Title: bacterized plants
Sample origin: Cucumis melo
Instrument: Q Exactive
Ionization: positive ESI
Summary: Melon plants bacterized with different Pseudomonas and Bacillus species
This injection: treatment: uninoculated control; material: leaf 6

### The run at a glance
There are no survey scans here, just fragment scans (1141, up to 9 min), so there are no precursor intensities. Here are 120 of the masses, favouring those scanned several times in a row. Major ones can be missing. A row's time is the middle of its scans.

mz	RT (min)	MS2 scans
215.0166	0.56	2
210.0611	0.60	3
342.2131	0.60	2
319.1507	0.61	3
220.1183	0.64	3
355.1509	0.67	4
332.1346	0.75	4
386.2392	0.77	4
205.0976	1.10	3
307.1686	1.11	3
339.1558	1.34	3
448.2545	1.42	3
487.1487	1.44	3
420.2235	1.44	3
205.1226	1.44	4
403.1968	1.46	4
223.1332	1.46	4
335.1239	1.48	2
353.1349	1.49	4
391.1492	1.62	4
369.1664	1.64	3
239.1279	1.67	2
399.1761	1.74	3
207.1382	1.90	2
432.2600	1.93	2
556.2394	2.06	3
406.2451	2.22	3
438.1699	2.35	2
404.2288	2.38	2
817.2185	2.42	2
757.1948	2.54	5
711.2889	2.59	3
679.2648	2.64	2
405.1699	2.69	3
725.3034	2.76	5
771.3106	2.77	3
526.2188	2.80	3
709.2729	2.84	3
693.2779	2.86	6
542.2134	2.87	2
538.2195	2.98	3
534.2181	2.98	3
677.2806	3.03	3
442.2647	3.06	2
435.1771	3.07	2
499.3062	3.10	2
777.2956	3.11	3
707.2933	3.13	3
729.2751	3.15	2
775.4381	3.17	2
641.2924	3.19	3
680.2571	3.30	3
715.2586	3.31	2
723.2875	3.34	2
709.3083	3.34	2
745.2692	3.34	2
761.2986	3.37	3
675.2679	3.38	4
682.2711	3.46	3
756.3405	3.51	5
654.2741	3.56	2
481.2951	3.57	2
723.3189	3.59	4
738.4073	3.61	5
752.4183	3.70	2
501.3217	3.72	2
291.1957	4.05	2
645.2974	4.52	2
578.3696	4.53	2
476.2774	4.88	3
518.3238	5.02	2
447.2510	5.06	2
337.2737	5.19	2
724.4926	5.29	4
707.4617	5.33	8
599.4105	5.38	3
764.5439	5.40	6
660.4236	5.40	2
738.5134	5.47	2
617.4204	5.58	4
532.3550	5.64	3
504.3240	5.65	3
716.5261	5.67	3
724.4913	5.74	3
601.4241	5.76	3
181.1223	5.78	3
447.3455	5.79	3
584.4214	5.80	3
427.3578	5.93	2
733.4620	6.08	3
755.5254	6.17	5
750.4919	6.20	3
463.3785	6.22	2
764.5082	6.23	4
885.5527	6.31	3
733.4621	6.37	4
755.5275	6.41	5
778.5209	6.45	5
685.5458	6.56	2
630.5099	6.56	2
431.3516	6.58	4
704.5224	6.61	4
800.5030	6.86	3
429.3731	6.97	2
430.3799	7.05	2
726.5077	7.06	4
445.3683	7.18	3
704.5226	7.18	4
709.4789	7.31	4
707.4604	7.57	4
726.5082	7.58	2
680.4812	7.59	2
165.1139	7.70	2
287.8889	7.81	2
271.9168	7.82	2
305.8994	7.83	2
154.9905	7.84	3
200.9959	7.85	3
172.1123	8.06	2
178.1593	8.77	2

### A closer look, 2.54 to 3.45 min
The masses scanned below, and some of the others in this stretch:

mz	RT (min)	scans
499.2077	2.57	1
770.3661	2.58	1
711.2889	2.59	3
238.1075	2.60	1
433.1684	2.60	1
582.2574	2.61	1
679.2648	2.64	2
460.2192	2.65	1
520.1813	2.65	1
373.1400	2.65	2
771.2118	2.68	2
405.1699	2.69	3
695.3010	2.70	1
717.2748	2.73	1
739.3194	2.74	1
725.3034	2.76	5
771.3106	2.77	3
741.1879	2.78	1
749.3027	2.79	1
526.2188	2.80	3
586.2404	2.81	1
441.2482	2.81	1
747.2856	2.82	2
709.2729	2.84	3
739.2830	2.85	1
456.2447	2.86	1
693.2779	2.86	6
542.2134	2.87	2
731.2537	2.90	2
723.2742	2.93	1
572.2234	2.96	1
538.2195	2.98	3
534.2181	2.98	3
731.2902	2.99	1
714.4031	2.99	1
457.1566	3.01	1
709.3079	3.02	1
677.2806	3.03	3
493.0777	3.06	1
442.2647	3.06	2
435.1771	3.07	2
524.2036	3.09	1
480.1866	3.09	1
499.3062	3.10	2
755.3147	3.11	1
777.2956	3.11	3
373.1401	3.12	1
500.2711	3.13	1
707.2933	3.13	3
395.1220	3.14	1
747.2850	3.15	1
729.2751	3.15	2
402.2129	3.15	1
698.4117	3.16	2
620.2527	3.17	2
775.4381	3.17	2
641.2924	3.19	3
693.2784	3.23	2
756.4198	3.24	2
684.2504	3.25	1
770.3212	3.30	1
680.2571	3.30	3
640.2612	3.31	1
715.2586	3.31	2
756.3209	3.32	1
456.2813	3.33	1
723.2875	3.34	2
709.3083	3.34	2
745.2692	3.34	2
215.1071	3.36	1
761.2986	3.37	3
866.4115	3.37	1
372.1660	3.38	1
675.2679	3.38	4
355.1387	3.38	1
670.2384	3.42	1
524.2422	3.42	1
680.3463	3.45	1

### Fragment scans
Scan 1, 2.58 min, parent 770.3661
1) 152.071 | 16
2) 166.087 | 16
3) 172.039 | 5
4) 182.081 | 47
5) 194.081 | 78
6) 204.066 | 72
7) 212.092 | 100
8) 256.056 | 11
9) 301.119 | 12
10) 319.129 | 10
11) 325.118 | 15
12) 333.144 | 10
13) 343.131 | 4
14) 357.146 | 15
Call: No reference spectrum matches. No confident formula. Small ions: 166.087 C9H12NO2+, 152.071 C8H10NO2+.

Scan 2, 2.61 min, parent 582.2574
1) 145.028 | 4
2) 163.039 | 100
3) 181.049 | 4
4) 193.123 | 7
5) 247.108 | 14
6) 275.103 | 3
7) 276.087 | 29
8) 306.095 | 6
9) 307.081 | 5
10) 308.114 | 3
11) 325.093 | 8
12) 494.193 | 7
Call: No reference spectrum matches. Ranked ion formulas (unconfirmed): C32H37N3NaO6+ 0.12.

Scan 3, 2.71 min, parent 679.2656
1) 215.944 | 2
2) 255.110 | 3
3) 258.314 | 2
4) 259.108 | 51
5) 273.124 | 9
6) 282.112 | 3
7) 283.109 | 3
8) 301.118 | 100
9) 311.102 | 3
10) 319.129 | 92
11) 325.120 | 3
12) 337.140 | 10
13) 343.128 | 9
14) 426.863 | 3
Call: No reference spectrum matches. Ranked ion formulas (unconfirmed): C39H39N2O9+ 0.18.

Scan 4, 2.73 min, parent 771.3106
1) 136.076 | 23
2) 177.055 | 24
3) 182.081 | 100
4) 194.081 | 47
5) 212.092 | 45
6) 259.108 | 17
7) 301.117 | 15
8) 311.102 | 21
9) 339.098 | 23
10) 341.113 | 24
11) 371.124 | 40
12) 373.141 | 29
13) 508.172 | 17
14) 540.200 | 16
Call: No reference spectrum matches. No confident formula. Small ions: 136.076 C8H10NO+.

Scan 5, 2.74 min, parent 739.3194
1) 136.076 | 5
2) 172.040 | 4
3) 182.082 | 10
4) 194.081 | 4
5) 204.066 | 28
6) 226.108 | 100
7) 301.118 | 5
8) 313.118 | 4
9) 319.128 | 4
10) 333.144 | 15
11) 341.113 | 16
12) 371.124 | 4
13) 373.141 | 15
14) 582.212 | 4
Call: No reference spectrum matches. Ranked ion formulas (unconfirmed): C37H47N4O12+ 0.10.

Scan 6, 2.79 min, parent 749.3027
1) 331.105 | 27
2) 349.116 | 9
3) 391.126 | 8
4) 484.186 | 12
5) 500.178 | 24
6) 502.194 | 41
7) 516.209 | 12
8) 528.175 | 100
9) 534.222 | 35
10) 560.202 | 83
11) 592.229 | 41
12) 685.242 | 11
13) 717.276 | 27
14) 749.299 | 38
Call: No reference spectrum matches. Ranked ion formulas (unconfirmed): C39H49N4O7S2+ 0.11. Precursor loses CH4O to 717.276.

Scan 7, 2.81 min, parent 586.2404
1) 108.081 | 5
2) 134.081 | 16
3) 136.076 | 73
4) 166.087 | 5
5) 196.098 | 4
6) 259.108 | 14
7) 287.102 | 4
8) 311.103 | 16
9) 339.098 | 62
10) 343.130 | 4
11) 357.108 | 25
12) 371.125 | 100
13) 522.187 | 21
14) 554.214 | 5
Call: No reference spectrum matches. Ranked ion formulas (unconfirmed): C29H36N3O10+ 0.28. Small ions: 136.076 C8H10NO+, 134.081 C5H12NO3+.

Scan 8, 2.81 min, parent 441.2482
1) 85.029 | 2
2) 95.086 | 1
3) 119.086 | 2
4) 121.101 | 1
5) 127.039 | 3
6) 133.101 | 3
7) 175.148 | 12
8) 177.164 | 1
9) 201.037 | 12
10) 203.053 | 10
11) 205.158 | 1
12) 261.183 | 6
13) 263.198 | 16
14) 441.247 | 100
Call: Likely formula C21H38O8 ([M+Na]+, ion C21H38NaO8+). A better scan would help confirm this. Estimated probability 0.74.
Annotated peaks:
m/z 85.029 C4H5O2+
m/z 95.086 C7H11+
m/z 119.086 C9H11+
m/z 121.101 C9H13+
m/z 127.039 C6H7O3+
m/z 133.101 C10H13+
m/z 175.148 C13H19+
m/z 177.164 C13H21+
m/z 201.037 C6H10NaO6+
m/z 203.053 C6H12NaO6+
m/z 205.158 C14H21O+
m/z 261.183 C15H26NaO2+ loss of C6H12O6
m/z 263.198 C15H28NaO2+ loss of C6H10O6
m/z 441.247 precursor

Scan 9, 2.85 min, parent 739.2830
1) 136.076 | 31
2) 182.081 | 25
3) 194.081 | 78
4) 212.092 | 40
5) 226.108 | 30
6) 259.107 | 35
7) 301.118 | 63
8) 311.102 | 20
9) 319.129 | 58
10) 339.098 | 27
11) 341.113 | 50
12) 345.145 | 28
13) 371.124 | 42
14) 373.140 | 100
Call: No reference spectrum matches. Ranked ion formulas (unconfirmed): C36H43N4O13+ 0.13. Small ions: 136.076 C8H10NO+.

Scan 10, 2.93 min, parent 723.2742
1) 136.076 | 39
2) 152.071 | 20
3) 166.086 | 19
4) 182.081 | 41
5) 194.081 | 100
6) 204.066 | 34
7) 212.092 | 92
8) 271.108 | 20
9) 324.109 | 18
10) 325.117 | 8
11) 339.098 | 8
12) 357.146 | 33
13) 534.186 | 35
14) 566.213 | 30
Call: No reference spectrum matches. No confident formula. Small ions: 152.071 C8H10NO2+, 136.076 C8H10NO+.

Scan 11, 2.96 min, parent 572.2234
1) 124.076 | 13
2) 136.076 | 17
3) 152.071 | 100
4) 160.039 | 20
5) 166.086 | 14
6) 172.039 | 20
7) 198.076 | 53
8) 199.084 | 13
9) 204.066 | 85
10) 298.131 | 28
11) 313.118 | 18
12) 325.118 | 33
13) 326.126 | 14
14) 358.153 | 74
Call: Tentative composition C28H34N3O10+. This ion alone may not settle the call. Estimated probability 0.56.
Annotated peaks:
m/z 124.076 C7H10NO+
m/z 136.076 C8H10NO+
m/z 152.071 C8H10NO2+
m/z 160.039 C9H6NO2+
m/z 166.086 C9H12NO2+
m/z 172.039 C10H6NO2+
m/z 198.076 C9H12NO4+
m/z 199.084 C9H13NO4+•
m/z 204.066 C11H10NO3+
m/z 298.131 C17H18N2O3+•
m/z 313.118 C17H17N2O4+
m/z 325.118 C18H17N2O4+
m/z 326.126 C18H18N2O4+•
m/z 358.153 C19H22N2O5+•

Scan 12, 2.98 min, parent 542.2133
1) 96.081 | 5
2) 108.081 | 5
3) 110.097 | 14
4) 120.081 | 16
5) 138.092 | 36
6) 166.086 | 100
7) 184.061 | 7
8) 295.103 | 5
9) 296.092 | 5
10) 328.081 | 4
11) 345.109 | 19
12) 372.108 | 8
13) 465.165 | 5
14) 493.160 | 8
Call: Likely formula C27H31N3O9 ([M+H]+, ion C27H32N3O9+). Estimated probability 0.92. Likely class: Tetrapyrroles and derivatives.
Annotated peaks:
m/z 96.081 C6H10N+
m/z 108.081 C7H10N+
m/z 110.097 C7H12N+
m/z 120.081 C8H10N+
m/z 138.092 C8H12NO+
m/z 166.086 C9H12NO2+
m/z 184.061 C8H10NO4+
m/z 295.103 C11H19O9+
m/z 296.092 C17H14NO4+
m/z 328.081 C17H14NO6+
m/z 345.109 C17H17N2O6+ loss of C10H15NO3
m/z 372.108 C19H18NO7+ loss of C8H14N2O2
m/z 465.165 C25H25N2O7+ loss of C2H7NO2
m/z 493.160 C26H25N2O8+

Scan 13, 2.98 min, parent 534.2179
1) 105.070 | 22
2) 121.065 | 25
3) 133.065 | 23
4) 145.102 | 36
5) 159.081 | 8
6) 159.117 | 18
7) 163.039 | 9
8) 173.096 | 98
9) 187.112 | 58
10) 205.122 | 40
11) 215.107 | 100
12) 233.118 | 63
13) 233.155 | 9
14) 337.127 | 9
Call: Likely formula C23H32O13 ([M+NH4]+, ion C23H36NO13+). Estimated probability 0.98.
Annotated peaks:
m/z 105.070 C8H9+
m/z 121.065 C8H9O+
m/z 133.065 C9H9O+
m/z 145.102 C11H13+
m/z 159.081 C11H11O+
m/z 159.117 C12H15+
m/z 163.039 C9H7O3+
m/z 173.096 C12H13O+
m/z 187.112 C13H15O+
m/z 205.122 C13H17O2+
m/z 215.107 C14H15O2+
m/z 233.118 C14H17O3+

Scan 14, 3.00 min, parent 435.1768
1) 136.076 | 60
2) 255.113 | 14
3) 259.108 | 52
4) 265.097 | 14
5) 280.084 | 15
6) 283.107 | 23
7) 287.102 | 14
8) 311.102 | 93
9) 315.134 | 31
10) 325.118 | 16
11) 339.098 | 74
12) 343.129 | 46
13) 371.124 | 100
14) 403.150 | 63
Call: Likely formula C21H26N2O8 ([M+H]+, ion C21H27N2O8+). Estimated probability 0.81.
Annotated peaks:
m/z 136.076 C8H10NO+
m/z 255.113 C15H15N2O2+ loss of C6H12O6
m/z 259.108 C14H15N2O3+ loss of C7H12O5
m/z 283.107 C16H15N2O3+ loss of C5H12O5
m/z 287.102 C15H15N2O4+ loss of C6H12O4
m/z 315.134 C17H19N2O4+ loss of C4H8O4
m/z 325.118 C18H17N2O4+
m/z 339.098 C18H15N2O5+
m/z 343.129 C18H19N2O5+ loss of C3H8O3
m/z 371.124 C19H19N2O6+
m/z 403.150 C20H23N2O7+ loss of CH4O

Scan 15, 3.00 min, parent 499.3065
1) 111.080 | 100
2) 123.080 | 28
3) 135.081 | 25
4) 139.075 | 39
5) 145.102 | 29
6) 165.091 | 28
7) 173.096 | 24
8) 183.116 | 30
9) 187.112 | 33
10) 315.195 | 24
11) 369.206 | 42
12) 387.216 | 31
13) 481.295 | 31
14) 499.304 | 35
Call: The ion is C30H43O6+. Estimated probability 1.00. Likely class: Steroids and steroid derivatives.
Annotated peaks:
m/z 111.080 C7H11O+
m/z 123.080 C8H11O+
m/z 135.081 C9H11O+
m/z 139.075 C8H11O2+
m/z 145.102 C11H13+
m/z 165.091 C10H13O2+
m/z 173.096 C12H13O+
m/z 183.116 C14H15+
m/z 187.112 C13H15O+
m/z 315.195 C20H27O3+ loss of C10H16O3
m/z 369.206 C23H29O4+ loss of C7H14O2
m/z 387.216 C23H31O5+ loss of C7H12O
m/z 481.295 C30H41O5+ loss of H2O
m/z 499.304 precursor

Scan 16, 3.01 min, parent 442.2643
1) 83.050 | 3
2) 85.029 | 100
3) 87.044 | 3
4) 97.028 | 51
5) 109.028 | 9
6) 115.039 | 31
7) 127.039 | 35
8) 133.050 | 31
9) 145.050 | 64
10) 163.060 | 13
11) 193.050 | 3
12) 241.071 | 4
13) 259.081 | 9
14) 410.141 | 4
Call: C19H36O10, seen as [M+NH4]+. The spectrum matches 2-octoxy-6-[[(2S,3R,4S,5R)-3,4,5-trihydroxyoxan-2-yl]oxymethyl]oxane-3,4,5-triol, CCCCCCCCOC1OC(COC2OCC(O)C(O)C2O)C(O)C(O)C1O (MSI level 2). Stereochemistry is not determined.
Annotated peaks:
m/z 85.029 C4H5O2+
m/z 87.044 C4H7O2+
m/z 97.028 C5H5O2+
m/z 109.028 C6H5O2+
m/z 115.039 C5H7O3+
m/z 127.039 C6H7O3+
m/z 133.050 C5H9O4+
m/z 145.050 C6H9O4+
m/z 163.060 C6H11O5+
m/z 193.050 C10H9O4+
m/z 241.071 C11H13O6+

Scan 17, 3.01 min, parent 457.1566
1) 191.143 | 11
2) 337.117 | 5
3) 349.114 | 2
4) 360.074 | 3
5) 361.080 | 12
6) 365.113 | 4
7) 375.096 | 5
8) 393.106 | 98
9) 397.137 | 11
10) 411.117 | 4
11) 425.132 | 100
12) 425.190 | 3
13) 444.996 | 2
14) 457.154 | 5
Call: Tentative composition C21H26N2NaO8+. This ion alone may not settle the call. Estimated probability 0.64.
Annotated peaks:
m/z 191.143 C13H19O+
m/z 337.117 C17H18N2NaO4+ loss of C4H8O4
m/z 365.113 C20H17N2O5+
m/z 397.137 C19H22N2NaO6+ loss of C2H4O2
m/z 425.132 C20H22N2NaO7+ loss of CH4O
m/z 457.154 precursor

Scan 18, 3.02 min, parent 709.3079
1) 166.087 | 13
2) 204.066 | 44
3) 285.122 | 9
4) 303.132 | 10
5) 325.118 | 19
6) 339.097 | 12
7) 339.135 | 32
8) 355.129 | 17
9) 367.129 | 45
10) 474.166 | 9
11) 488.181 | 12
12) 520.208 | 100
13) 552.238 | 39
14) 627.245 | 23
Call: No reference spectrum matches. No confident formula. Small ions: 166.087 C9H12NO2+.

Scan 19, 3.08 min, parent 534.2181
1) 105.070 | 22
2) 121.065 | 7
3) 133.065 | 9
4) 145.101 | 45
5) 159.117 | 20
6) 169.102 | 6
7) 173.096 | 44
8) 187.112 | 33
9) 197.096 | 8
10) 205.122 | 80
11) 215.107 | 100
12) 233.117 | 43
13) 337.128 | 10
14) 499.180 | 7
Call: Likely formula C23H32O13 ([M+NH4]+, ion C23H36NO13+). Estimated probability 0.98.
Annotated peaks:
m/z 105.070 C8H9+
m/z 121.065 C8H9O+
m/z 133.065 C9H9O+
m/z 145.101 C11H13+
m/z 159.117 C12H15+
m/z 169.102 C13H13+
m/z 173.096 C12H13O+
m/z 187.112 C13H15O+
m/z 197.096 C14H13O+
m/z 205.122 C13H17O2+
m/z 215.107 C14H15O2+
m/z 233.117 C14H17O3+
m/z 337.128 C17H21O7+ loss of C6H15NO6
m/z 499.180 C23H31O12+ loss of H2O + NH3

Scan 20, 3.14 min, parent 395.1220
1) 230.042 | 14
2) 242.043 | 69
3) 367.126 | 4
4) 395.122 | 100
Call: Likely formula C19H20N2O6 ([M+Na]+, ion C19H20N2NaO6+). This ion alone may not settle the call. Estimated probability 0.80.
Annotated peaks:
m/z 230.042 C10H9NNaO4+ loss of C9H11NO2
m/z 242.043 C11H9NNaO4+ loss of C8H11NO2
m/z 367.126 C18H20N2NaO5+ loss of CO
m/z 395.122 precursor

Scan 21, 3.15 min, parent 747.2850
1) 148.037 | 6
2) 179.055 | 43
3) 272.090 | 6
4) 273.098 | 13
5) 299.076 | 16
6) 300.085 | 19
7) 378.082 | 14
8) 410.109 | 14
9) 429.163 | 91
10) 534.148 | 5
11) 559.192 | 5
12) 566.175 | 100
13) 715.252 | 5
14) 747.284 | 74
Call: Tentative composition C37H47O16+. This ion alone may not settle the call.

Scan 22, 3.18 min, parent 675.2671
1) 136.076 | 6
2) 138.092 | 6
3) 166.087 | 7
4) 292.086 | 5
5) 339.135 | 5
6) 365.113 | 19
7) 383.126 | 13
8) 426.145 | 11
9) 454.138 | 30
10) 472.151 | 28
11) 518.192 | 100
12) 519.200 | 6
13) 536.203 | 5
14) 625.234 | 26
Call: Likely formula C35H38N4O10 ([M+H]+, ion C35H39N4O10+). Estimated probability 0.97.
Annotated peaks:
m/z 136.076 C8H10NO+
m/z 138.092 C8H12NO+
m/z 166.087 C9H12NO2+
m/z 339.135 C19H19N2O4+
m/z 365.113 C20H17N2O5+
m/z 383.126 C23H17N3O3+•
m/z 426.145 C25H20N3O4+
m/z 454.138 C26H20N3O5+
m/z 472.151 C26H22N3O6+
m/z 518.192 C28H28N3O7+ loss of C7H11NO3
m/z 536.203 C28H30N3O8+ loss of C7H9NO2

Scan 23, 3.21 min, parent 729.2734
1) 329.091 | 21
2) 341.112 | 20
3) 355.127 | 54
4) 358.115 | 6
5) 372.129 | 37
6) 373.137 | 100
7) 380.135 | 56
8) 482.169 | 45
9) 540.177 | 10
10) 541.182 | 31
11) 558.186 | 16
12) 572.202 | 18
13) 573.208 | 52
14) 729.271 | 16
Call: Tentative composition C36H42N4NaO11+. This ion alone may not settle the call. Estimated probability 0.74.
Annotated peaks:
m/z 341.112 C16H18N2NaO5+
m/z 355.127 C17H20N2NaO5+
m/z 358.115 C15H20NO9+
m/z 372.129 C16H22NO9+
m/z 380.135 C18H22NO8+
m/z 482.169 C26H25N3NaO5+
m/z 729.271 precursor

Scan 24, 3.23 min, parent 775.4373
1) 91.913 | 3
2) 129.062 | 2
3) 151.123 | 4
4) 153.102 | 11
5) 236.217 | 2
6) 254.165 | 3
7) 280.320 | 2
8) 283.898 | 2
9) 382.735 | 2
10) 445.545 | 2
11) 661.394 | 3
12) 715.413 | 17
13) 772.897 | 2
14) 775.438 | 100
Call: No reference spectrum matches. No confident formula. Small ions: 153.102 C8H13N2O+, 151.123 C9H15N2+.

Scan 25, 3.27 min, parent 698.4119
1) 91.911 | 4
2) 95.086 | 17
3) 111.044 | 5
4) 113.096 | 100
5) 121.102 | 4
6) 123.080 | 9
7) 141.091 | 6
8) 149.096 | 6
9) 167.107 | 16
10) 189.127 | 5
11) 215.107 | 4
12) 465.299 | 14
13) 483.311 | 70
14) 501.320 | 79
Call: Likely formula C36H56O12 ([M+NH4]+, ion C36H60NO12+). Estimated probability 0.98. Likely class: Steroids and steroid derivatives.
Ranked candidates for C36H56O12 [M+NH4]+:
0.13 CC(C)(O)CCC(=O)C(C)(O)C1C(O)CC2(C)C3CC=C4C(CC(OC5OC(CO)C(O)C(O)C5O)C(=O)C4(C)C)C3(C)C(=O)CC12C
0.87 none of these
Annotated peaks:
m/z 95.086 C7H11+
m/z 111.044 C6H7O2+
m/z 113.096 C7H13O+
m/z 123.080 C8H11O+
m/z 141.091 C8H13O2+
m/z 149.096 C10H13O+
m/z 167.107 C10H15O2+
m/z 189.127 C13H17O+
m/z 501.320 C30H45O6+ loss of C6H15NO6

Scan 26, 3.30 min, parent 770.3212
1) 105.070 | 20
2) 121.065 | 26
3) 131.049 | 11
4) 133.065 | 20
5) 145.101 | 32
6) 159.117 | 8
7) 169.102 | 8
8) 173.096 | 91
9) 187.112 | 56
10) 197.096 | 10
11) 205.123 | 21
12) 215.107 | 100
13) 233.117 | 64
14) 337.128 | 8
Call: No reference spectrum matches. No confident formula. Small ions: 169.102 C13H13+, 159.117 C12H15+, 145.101 C11H13+, 121.065 C8H9O+, 105.070 C8H9+.

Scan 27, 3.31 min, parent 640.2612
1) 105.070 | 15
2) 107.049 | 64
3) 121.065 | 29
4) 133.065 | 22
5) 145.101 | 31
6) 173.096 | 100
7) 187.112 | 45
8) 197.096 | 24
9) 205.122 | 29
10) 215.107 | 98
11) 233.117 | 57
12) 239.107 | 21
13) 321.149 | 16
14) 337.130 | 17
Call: Likely formula C30H38O14 ([M+NH4]+, ion C30H42NO14+). Estimated probability 0.81.
Annotated peaks:
m/z 105.070 C8H9+
m/z 107.049 C7H7O+
m/z 121.065 C8H9O+
m/z 133.065 C9H9O+
m/z 145.101 C11H13+
m/z 173.096 C12H13O+
m/z 187.112 C13H15O+
m/z 197.096 C14H13O+
m/z 205.122 C13H17O2+
m/z 215.107 C14H15O2+
m/z 233.117 C14H17O3+
m/z 239.107 C16H15O2+
m/z 321.149 C21H21O3+

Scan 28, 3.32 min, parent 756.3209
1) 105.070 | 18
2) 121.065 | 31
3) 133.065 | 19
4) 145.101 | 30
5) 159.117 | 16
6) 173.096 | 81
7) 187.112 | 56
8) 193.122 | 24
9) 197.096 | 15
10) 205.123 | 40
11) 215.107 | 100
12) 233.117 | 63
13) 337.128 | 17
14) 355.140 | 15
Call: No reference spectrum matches. Ranked ion formulas (unconfirmed): C32H55NO17P+ 0.39. Small ions: 159.117 C12H15+, 145.101 C11H13+, 121.065 C8H9O+, 105.070 C8H9+.

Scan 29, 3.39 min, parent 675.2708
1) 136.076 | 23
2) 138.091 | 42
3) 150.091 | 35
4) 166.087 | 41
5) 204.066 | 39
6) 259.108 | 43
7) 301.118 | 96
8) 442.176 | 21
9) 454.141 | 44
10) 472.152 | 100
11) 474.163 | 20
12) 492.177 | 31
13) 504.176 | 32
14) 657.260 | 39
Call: Formula only (level 4): C34H40F2N2O10, [M+H]+.
Annotated peaks:
m/z 136.076 C8H10NO+
m/z 138.091 C8H12NO+
m/z 150.091 C9H12NO+
m/z 301.118 C16H17N2O4+
m/z 472.152 C25H25FO8+•
m/z 492.177 C28H28O8+•
m/z 504.176 C24H28N2O10+•
m/z 657.260 C34H39F2N2O9+ loss of H2O

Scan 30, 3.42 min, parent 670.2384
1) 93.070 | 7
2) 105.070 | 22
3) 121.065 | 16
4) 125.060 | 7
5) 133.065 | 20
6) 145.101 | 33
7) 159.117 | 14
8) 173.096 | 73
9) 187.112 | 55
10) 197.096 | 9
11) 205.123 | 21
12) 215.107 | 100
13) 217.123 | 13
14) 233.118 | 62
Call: Tentative composition C30H40NO16+. Estimated probability 0.62.
Annotated peaks:
m/z 93.070 C7H9+
m/z 105.070 C8H9+
m/z 121.065 C8H9O+
m/z 125.060 C7H9O2+
m/z 133.065 C9H9O+
m/z 145.101 C11H13+
m/z 159.117 C12H15+
m/z 173.096 C12H13O+
m/z 187.112 C13H15O+
m/z 197.096 C14H13O+
m/z 205.123 C13H17O2+
m/z 215.107 C14H15O2+
m/z 217.123 C14H17O2+
m/z 233.118 C14H17O3+

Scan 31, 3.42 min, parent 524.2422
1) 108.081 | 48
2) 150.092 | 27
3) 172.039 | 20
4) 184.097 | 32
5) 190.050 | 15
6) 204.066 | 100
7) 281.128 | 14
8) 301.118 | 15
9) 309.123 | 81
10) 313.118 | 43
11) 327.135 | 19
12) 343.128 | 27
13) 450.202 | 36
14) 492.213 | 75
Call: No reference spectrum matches. No confident formula. Small ions: 150.092 C9H12NO+, 108.081 C7H10N+.

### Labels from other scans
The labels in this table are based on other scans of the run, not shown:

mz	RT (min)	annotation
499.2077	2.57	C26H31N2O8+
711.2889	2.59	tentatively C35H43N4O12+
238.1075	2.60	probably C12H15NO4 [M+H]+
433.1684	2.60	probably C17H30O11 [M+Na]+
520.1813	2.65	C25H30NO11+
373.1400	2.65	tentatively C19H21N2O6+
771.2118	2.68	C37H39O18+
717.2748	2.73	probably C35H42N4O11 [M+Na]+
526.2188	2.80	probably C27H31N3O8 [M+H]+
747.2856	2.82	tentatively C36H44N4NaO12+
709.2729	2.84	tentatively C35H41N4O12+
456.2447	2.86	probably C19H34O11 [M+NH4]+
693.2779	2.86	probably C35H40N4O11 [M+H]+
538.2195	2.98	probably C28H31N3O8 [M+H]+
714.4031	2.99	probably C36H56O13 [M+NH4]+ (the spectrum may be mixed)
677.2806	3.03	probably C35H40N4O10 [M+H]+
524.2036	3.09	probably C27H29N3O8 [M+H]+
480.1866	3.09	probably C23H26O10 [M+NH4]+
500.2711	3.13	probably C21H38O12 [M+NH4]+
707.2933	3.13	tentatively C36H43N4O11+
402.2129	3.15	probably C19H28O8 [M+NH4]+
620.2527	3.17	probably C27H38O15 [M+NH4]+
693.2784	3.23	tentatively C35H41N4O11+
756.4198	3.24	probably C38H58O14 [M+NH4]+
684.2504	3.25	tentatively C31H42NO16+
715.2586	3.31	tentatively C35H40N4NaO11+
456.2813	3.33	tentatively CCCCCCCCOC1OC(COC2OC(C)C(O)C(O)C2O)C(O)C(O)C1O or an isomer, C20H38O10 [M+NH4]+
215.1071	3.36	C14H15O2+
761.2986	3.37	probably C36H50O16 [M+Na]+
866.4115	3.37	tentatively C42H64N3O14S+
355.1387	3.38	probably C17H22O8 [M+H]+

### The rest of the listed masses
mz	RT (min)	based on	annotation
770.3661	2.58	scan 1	unassigned
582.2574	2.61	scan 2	unassigned
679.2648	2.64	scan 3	unassigned
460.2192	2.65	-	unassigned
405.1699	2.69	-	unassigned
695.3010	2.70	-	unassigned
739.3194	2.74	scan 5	unassigned
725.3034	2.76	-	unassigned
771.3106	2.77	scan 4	unassigned
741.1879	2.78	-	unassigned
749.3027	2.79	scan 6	unassigned
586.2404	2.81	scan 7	unassigned
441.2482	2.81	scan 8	probably C21H38O8 [M+Na]+
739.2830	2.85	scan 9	unassigned
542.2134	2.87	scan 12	probably C27H31N3O9 [M+H]+
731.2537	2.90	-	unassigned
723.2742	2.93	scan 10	unassigned
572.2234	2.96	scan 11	tentatively C28H34N3O10+
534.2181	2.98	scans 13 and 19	probably C23H32O13 [M+NH4]+
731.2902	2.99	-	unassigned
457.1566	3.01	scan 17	tentatively C21H26N2NaO8+
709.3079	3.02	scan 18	unassigned
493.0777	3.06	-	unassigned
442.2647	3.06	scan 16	putatively 2-octoxy-6-[[(2S,3R,4S,5R)-3,4,5-trihydroxyoxan-2-yl]oxymethyl]oxane-3,4,5-triol or an isomer, C19H36O10 [M+NH4]+
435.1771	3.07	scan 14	probably C21H26N2O8 [M+H]+
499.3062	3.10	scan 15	C30H43O6+
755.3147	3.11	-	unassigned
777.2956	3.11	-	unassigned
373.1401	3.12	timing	probably [M+H]+ of the molecule that gives 395.1220 (C19H20N2O6)
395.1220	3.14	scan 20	probably C19H20N2O6 [M+Na]+
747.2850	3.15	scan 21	tentatively C37H47O16+
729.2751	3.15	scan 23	tentatively C36H42N4NaO11+
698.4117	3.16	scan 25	probably C36H56O12 [M+NH4]+
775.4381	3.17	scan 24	unassigned
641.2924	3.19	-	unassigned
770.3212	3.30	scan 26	unassigned
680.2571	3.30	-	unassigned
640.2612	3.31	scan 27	probably C30H38O14 [M+NH4]+
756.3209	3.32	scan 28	unassigned
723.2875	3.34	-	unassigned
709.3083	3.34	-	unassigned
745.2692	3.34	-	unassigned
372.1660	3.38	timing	probably [M+NH4]+ of the molecule that gives 355.1387 (C17H22O8)
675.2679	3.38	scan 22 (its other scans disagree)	probably C35H38N4O10 [M+H]+
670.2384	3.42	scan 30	tentatively C30H40NO16+
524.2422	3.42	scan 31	unassigned
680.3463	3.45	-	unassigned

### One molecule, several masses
- At 3.14 min, 2 masses probably come from one molecule, C19H20N2O6: 395.1220 [M+Na]+ and 373.1401 [M+H]+.
- At 3.38 min, 2 masses probably come from one molecule, C17H22O8: 355.1387 [M+H]+ and 372.1660 [M+NH4]+.